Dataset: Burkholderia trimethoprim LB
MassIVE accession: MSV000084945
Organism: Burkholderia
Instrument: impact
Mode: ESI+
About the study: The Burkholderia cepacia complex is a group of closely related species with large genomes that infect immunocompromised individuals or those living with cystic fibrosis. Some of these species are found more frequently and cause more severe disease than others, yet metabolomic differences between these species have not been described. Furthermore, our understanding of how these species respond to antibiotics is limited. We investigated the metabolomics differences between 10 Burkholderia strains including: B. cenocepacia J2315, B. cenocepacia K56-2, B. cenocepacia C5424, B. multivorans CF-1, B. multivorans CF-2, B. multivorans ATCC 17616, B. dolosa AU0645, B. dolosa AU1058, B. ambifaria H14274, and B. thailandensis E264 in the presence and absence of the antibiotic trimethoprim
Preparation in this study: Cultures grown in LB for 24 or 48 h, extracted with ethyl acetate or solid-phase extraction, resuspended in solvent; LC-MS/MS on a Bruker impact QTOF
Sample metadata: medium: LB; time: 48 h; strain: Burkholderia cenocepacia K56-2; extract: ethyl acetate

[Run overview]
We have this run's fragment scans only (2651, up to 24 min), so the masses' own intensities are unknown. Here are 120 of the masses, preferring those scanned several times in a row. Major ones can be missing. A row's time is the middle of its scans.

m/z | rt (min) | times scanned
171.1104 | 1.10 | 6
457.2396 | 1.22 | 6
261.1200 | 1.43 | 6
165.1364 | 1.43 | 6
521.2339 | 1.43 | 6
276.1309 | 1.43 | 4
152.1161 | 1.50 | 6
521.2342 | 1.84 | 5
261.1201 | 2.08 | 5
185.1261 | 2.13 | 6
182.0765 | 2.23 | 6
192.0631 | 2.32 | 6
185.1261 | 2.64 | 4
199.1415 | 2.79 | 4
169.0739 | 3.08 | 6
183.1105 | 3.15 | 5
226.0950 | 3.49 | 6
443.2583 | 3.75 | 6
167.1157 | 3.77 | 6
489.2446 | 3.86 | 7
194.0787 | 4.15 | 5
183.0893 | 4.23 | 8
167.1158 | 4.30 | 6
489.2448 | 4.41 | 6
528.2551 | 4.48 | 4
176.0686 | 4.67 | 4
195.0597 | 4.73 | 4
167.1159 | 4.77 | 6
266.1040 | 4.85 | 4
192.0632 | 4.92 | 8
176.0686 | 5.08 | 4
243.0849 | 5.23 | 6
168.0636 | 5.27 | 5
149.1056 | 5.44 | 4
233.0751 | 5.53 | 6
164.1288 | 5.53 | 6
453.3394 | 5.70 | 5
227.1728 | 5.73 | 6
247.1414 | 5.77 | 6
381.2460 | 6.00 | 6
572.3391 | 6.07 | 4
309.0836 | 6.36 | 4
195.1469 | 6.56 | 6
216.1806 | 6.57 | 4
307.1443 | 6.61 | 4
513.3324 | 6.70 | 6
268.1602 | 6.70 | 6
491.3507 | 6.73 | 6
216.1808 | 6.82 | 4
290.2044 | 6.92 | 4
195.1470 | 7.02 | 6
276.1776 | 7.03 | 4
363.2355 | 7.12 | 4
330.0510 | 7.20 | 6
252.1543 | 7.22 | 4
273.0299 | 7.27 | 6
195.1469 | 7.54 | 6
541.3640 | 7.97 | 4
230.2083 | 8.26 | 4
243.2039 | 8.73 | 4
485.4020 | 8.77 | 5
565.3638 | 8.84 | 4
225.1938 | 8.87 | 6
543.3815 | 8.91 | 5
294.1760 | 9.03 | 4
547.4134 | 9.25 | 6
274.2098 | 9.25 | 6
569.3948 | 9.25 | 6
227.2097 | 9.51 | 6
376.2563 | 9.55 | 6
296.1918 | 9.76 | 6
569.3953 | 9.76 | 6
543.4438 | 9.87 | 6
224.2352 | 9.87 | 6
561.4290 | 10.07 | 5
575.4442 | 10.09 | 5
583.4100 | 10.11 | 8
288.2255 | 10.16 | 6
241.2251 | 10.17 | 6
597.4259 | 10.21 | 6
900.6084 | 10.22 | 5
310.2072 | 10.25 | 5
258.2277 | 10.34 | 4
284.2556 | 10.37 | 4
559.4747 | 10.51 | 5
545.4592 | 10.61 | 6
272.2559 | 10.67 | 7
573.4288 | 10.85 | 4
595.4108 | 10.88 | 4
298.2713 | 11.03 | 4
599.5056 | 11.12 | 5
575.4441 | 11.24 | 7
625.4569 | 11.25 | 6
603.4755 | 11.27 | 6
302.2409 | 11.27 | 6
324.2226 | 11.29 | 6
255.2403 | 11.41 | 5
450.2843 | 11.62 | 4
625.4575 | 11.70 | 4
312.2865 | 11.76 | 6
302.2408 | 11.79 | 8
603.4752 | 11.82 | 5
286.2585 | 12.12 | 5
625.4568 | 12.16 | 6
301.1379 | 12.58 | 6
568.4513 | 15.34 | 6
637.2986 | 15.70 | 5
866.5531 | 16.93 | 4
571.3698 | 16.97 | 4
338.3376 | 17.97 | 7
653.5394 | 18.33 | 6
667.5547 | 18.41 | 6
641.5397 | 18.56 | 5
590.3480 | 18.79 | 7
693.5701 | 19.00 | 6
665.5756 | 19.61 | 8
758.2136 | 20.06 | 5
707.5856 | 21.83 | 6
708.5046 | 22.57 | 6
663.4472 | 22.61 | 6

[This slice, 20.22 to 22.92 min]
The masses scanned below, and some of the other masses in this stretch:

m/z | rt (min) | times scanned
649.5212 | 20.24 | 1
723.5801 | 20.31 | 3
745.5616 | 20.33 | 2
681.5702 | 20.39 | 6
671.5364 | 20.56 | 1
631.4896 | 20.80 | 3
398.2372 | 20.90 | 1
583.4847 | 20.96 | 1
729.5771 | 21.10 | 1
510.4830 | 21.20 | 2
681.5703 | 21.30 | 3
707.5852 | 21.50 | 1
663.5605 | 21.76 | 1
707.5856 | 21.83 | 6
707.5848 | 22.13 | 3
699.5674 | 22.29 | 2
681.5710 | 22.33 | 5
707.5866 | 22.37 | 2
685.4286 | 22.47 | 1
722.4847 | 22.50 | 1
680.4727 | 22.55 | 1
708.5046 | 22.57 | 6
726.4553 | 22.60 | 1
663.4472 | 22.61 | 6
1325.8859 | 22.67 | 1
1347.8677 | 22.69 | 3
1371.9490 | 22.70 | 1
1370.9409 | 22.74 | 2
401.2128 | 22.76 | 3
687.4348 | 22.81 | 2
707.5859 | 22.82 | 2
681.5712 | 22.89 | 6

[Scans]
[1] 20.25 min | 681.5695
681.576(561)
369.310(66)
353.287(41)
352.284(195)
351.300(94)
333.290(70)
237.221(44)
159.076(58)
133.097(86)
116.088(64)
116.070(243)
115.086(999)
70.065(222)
Fragments: 352.284 C21H38NO3+, 116.070 C5H10NO2+, 115.086 C5H11N2O+, 70.065 C4H8N+. Tentatively CCCCCCCCCCCCCC(CC(=O)NC(CCCN)C(=O)O)OC(=O)CC(O)CCCCCCCC1CC1CCCCCC or a related isomer (C40H76N2O6, [M+H]+).

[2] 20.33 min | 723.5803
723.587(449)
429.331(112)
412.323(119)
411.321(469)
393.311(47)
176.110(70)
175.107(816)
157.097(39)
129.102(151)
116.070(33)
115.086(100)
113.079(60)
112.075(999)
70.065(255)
Assigned product ions: 175.107 C7H15N2O3+, 112.075 C6H10NO+. Tentative composition C42H79N2O7+.

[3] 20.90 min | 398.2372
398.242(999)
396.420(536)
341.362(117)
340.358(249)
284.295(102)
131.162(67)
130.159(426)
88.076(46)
Tentative composition C21H33N3NaO3+. This ion alone may not settle the call.

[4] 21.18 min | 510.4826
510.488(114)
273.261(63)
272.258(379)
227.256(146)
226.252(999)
Likely 2-(hexadecanoylamino)hexadecanoic acid, CCCCCCCCCCCCCCCC(=O)NC(CCCCCCCCCCCCCC)C(=O)O or a close isomer (C32H63NO3, [M+H]+).

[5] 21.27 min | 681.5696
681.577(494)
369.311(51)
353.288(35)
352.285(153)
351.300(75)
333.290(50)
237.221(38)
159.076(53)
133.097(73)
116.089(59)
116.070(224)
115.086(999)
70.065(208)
Tentatively CCCCCCCCCCCCCC(CC(=O)NC(CCCN)C(=O)O)OC(=O)CC(O)CCCCCCCC1CC1CCCCCC or a related isomer (C40H76N2O6, [M+H]+). Likely class: Carboxylic acids and derivatives.

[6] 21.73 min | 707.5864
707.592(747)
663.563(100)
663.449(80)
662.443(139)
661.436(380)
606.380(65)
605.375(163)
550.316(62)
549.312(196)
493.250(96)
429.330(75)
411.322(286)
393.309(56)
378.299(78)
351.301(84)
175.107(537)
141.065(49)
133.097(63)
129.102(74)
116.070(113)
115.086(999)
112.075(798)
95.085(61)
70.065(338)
Tentative composition C42H79N2O6+. This scan alone may not settle the call.

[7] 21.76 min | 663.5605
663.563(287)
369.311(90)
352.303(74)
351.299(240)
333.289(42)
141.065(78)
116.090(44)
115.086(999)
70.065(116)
Tentatively CCCCCCC=CCC=CCCCCCCCCCC(=O)OC(CCCCCC)CCCCCCC(=O)NC(CCCN)C(=O)O or a related isomer (C40H74N2O5, [M+H]+). This scan alone may not settle the call.

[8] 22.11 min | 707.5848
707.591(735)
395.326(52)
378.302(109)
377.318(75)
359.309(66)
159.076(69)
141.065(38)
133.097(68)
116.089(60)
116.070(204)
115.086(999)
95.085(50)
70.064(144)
Fragments: 378.302 C23H40NO3+, 116.070 C5H10NO2+, 115.086 C5H11N2O+, 70.064 C4H8N+. Likely formula C42H78N2O6 ([M+H]+, ion C42H79N2O6+). Likely class: Carboxylic acids and derivatives.

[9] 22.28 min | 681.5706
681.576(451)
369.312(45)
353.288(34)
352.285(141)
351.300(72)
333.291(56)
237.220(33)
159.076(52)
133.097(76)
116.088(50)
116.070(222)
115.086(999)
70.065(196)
Assigned product ions: 116.070 C5H10NO2+, 115.086 C5H11N2O+. Tentatively CCCCCCCCCCCCCC(CC(=O)NC(CCCN)C(=O)O)OC(=O)CC(O)CCCCCCCC1CC1CCCCCC or a related isomer (C40H76N2O6, [M+H]+). Likely class: Carboxylic acids and derivatives.

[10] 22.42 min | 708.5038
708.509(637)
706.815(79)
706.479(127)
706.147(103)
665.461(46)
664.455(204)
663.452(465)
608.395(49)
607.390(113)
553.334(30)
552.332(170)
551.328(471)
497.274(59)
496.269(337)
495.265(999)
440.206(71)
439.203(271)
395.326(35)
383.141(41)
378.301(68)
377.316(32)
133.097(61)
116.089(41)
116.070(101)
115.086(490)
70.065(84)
Low-mass fragments fit 116.070 C5H10NO2+, 115.086 C5H11N2O+, 70.065 C4H8N+.

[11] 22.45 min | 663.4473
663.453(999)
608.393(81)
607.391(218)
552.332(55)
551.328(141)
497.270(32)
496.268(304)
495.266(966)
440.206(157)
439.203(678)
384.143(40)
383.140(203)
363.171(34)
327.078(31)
Neutral formula C42H63O4P ([M+H]+); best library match Tris(2,4-di-tert-butylphenyl)phosphate, SMILES CC(C)(C)c1ccc(OP(=O)(Oc2ccc(C(C)(C)C)cc2C(C)(C)C)Oc2ccc(C(C)(C)C)cc2C(C)(C)C)c(C(C)(C)C)c1. Class: Organic phosphoric acids and derivatives.

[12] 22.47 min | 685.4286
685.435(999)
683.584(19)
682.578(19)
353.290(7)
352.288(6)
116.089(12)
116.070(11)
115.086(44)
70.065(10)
Low-mass fragments fit 116.070 C5H10NO2+, 115.086 C5H11N2O+, 70.065 C4H8N+.

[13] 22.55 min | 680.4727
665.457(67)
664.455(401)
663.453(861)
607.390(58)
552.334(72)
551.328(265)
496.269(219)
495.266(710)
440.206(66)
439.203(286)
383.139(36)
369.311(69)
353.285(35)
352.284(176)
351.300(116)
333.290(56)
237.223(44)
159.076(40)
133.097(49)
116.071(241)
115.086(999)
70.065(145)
Elutes with scan 11, and the two masses fit one molecule, C42H63O4P, as [M+H]+ there and [M+NH4]+ here. So this ion is probably C42H67NO4P+.

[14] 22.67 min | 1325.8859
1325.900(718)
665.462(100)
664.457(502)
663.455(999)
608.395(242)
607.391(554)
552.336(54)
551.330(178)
This mass peaks at the same time as that of scan 11, and together they fit one molecule, C42H63O4P, as [M+H]+ there and [2M+H]+ here. That would make the ion C84H127O8P2+.

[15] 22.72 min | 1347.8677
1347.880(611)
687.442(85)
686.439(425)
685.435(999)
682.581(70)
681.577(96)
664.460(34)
Tentative composition C84H126NaO8P2+. This ion alone may not settle the call. Much of the strong signal is not assigned to this ion.

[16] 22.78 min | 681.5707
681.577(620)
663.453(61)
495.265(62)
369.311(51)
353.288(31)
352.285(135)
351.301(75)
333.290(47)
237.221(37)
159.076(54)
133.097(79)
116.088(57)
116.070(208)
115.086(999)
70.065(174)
Tentatively CCCCCCCCCCCCCC(CC(=O)NC(CCCN)C(=O)O)OC(=O)CC(O)CCCCCCCC1CC1CCCCCC or a related isomer (C40H76N2O6, [M+H]+). Likely class: Carboxylic acids and derivatives.

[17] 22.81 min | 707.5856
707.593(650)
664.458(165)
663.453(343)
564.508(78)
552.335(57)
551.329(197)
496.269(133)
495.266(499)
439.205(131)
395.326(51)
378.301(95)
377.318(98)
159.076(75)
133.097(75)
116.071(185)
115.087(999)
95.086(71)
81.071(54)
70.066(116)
Tentative composition C42H79N2O6+.

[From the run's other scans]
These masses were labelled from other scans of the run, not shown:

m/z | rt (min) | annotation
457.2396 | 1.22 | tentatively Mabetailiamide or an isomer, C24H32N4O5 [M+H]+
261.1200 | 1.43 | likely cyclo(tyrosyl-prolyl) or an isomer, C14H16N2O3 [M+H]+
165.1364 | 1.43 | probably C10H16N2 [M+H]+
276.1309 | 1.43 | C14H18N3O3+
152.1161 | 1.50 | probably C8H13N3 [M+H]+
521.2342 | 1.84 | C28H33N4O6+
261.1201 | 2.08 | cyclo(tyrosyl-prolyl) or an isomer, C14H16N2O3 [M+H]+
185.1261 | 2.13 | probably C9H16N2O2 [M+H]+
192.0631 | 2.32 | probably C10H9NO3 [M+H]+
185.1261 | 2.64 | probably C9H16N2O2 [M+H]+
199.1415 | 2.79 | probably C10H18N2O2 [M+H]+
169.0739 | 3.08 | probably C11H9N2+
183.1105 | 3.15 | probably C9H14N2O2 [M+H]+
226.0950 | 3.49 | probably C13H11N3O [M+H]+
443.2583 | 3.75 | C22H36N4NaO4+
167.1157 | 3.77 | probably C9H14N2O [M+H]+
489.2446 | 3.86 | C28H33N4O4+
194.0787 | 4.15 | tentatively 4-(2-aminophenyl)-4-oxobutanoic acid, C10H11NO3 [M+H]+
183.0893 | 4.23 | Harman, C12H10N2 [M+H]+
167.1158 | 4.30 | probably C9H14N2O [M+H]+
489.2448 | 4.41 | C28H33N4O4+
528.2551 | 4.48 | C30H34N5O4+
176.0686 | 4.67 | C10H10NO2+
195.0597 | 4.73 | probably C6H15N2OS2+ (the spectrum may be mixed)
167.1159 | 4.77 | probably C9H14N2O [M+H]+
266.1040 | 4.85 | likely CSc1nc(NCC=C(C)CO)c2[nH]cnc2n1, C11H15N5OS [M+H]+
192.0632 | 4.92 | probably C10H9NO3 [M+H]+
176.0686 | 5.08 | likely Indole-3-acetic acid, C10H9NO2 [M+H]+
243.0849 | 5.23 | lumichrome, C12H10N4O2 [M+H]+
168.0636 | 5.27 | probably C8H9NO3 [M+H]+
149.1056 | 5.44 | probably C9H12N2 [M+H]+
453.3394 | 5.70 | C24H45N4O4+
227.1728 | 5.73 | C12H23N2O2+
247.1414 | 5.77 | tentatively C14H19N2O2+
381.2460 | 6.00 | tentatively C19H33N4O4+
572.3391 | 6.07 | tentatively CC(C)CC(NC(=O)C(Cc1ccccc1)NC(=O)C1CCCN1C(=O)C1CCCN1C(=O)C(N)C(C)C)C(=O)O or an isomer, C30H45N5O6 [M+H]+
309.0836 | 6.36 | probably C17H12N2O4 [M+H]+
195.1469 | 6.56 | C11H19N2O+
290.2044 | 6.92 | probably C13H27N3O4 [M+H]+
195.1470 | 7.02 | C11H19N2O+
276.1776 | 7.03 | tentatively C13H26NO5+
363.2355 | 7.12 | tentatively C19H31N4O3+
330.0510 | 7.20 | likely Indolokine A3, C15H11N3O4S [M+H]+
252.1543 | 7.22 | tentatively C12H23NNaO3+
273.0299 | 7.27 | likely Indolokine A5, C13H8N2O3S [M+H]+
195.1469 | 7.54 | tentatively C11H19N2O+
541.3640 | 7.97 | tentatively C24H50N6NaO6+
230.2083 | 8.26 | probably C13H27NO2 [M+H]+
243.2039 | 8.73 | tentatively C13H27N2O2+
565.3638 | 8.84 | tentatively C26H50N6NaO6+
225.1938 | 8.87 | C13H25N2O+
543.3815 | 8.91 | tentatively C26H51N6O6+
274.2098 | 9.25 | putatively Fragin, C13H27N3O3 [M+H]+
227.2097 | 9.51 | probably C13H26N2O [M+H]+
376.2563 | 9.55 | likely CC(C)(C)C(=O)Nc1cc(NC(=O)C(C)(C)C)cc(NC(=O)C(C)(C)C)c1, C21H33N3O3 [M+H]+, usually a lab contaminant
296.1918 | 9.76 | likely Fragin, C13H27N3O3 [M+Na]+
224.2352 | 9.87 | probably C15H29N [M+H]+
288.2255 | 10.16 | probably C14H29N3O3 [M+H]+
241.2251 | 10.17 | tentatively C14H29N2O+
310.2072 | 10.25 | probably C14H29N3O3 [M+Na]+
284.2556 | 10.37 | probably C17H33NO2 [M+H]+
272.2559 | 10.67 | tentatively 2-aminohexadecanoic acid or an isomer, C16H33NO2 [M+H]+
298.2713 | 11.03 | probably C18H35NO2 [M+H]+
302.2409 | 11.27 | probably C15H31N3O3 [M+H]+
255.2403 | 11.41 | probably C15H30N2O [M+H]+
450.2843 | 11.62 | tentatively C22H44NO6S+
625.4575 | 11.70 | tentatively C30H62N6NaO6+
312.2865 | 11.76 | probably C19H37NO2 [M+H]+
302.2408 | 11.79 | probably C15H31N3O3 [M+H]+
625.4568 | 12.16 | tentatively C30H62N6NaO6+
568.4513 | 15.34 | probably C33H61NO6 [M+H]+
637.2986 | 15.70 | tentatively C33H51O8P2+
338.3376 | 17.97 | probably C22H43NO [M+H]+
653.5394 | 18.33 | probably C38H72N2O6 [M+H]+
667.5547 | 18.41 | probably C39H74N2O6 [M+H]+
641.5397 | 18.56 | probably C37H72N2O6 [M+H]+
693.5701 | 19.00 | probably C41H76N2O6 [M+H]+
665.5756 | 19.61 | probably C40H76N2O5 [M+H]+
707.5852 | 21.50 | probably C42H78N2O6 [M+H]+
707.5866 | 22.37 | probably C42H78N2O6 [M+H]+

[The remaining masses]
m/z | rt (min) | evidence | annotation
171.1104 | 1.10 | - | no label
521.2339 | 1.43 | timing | probably [2M+H]+ of the molecule that gives 261.1200 (likely cyclo(tyrosyl-prolyl) or an isomer)
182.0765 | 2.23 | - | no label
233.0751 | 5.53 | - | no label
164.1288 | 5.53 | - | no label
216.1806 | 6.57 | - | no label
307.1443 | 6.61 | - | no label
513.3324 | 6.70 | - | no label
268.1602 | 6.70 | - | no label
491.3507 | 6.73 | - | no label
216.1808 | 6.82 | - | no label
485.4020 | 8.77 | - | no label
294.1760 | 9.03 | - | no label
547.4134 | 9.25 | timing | probably [2M+H]+ of the molecule that gives 274.2098 (putatively Fragin)
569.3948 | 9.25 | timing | probably [2M+Na]+ of the molecule that gives 274.2098 (putatively Fragin)
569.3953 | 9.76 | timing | probably [2M+Na]+ of the molecule that gives 296.1918 (likely Fragin)
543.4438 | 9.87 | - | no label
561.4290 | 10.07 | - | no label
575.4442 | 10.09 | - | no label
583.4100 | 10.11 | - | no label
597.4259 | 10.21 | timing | probably [2M+Na]+ of the molecule that gives 288.2255 (C14H29N3O3)
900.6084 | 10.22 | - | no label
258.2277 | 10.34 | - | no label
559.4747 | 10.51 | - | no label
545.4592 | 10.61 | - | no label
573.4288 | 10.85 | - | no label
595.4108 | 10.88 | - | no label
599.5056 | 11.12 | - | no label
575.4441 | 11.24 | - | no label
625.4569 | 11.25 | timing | probably [2M+Na]+ of the molecule that gives 302.2409 (C15H31N3O3)
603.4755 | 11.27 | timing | probably [2M+H]+ of the molecule that gives 302.2409 (C15H31N3O3)
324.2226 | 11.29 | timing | probably [M+Na]+ of the molecule that gives 302.2409 (C15H31N3O3)
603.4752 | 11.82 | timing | probably [2M+H]+ of the molecule that gives 302.2408 (C15H31N3O3)
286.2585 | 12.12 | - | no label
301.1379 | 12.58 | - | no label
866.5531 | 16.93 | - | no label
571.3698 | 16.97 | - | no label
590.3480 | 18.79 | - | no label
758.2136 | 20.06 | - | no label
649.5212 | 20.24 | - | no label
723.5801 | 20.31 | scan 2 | tentatively C42H79N2O7+
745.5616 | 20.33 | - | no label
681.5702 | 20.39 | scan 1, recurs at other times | tentatively CCCCCCCCCCCCCC(CC(=O)NC(CCCN)C(=O)O)OC(=O)CC(O)CCCCCCCC1CC1CCCCCC or an isomer, C40H76N2O6 [M+H]+ (perhaps background, or a peak's tail)
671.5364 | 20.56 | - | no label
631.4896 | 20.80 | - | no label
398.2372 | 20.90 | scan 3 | tentatively C21H33N3NaO3+
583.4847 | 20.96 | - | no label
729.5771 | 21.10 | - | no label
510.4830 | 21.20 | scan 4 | likely 2-(hexadecanoylamino)hexadecanoic acid or an isomer, C32H63NO3 [M+H]+
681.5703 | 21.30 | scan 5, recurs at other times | tentatively CCCCCCCCCCCCCC(CC(=O)NC(CCCN)C(=O)O)OC(=O)CC(O)CCCCCCCC1CC1CCCCCC or an isomer, C40H76N2O6 [M+H]+ (perhaps background, or a peak's tail)
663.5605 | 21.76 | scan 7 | tentatively CCCCCCC=CCC=CCCCCCCCCCC(=O)OC(CCCCCC)CCCCCCC(=O)NC(CCCN)C(=O)O or an isomer, C40H74N2O5 [M+H]+
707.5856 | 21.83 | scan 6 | tentatively C42H79N2O6+
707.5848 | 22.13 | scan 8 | probably C42H78N2O6 [M+H]+
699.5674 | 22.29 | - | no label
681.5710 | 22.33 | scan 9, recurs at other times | tentatively CCCCCCCCCCCCCC(CC(=O)NC(CCCN)C(=O)O)OC(=O)CC(O)CCCCCCCC1CC1CCCCCC or an isomer, C40H76N2O6 [M+H]+ (perhaps background, or a peak's tail)
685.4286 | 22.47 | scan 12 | no label
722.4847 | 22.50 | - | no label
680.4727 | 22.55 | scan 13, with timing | probably [M+NH4]+ of the molecule that gives 663.4472 (putatively Tris(2,4-di-tert-butylphenyl)phosphate), usually a lab contaminant
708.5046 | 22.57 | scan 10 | no label
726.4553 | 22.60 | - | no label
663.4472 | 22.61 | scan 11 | putatively Tris(2,4-di-tert-butylphenyl)phosphate, C42H63O4P [M+H]+, usually a lab contaminant
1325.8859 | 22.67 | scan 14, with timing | probably [2M+H]+ of the molecule that gives 663.4472 (putatively Tris(2,4-di-tert-butylphenyl)phosphate), usually a lab contaminant
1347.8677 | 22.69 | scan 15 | tentatively C84H126NaO8P2+ (the spectrum may be mixed)
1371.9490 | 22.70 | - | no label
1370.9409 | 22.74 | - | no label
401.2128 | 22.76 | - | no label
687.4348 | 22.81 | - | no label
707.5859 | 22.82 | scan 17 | tentatively C42H79N2O6+
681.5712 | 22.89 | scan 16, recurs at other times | tentatively CCCCCCCCCCCCCC(CC(=O)NC(CCCN)C(=O)O)OC(=O)CC(O)CCCCCCCC1CC1CCCCCC or an isomer, C40H76N2O6 [M+H]+ (perhaps background, or a peak's tail)

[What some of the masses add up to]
- At 1.43 min, 2 masses probably come from one molecule, likely cyclo(tyrosyl-prolyl) or an isomer (C14H16N2O3): 261.1200 [M+H]+ and 521.2339 [2M+H]+.
- At 9.25 min, 3 masses probably come from one molecule, putatively Fragin (C13H27N3O3): 274.2098 [M+H]+, 547.4134 [2M+H]+ and 569.3948 [2M+Na]+.
- At 9.76 min, 2 masses probably come from one molecule, likely Fragin (C13H27N3O3): 296.1918 [M+Na]+ and 569.3953 [2M+Na]+.
- At 10.16 min, 2 masses probably come from one molecule, C14H29N3O3: 288.2255 [M+H]+ and 597.4259 [2M+Na]+.
- At 11.27 min, 4 masses probably come from one molecule, C15H31N3O3: 302.2409 [M+H]+, 324.2226 [M+Na]+, 603.4755 [2M+H]+ and 625.4569 [2M+Na]+.
- At 11.79 min, 2 masses probably come from one molecule, C15H31N3O3: 302.2408 [M+H]+ and 603.4752 [2M+H]+.
- At 22.61 min, 3 masses probably come from one molecule, putatively Tris(2,4-di-tert-butylphenyl)phosphate (C42H63O4P), usually a lab contaminant: 663.4472 [M+H]+, 680.4727 [M+NH4]+ and 1325.8859 [2M+H]+.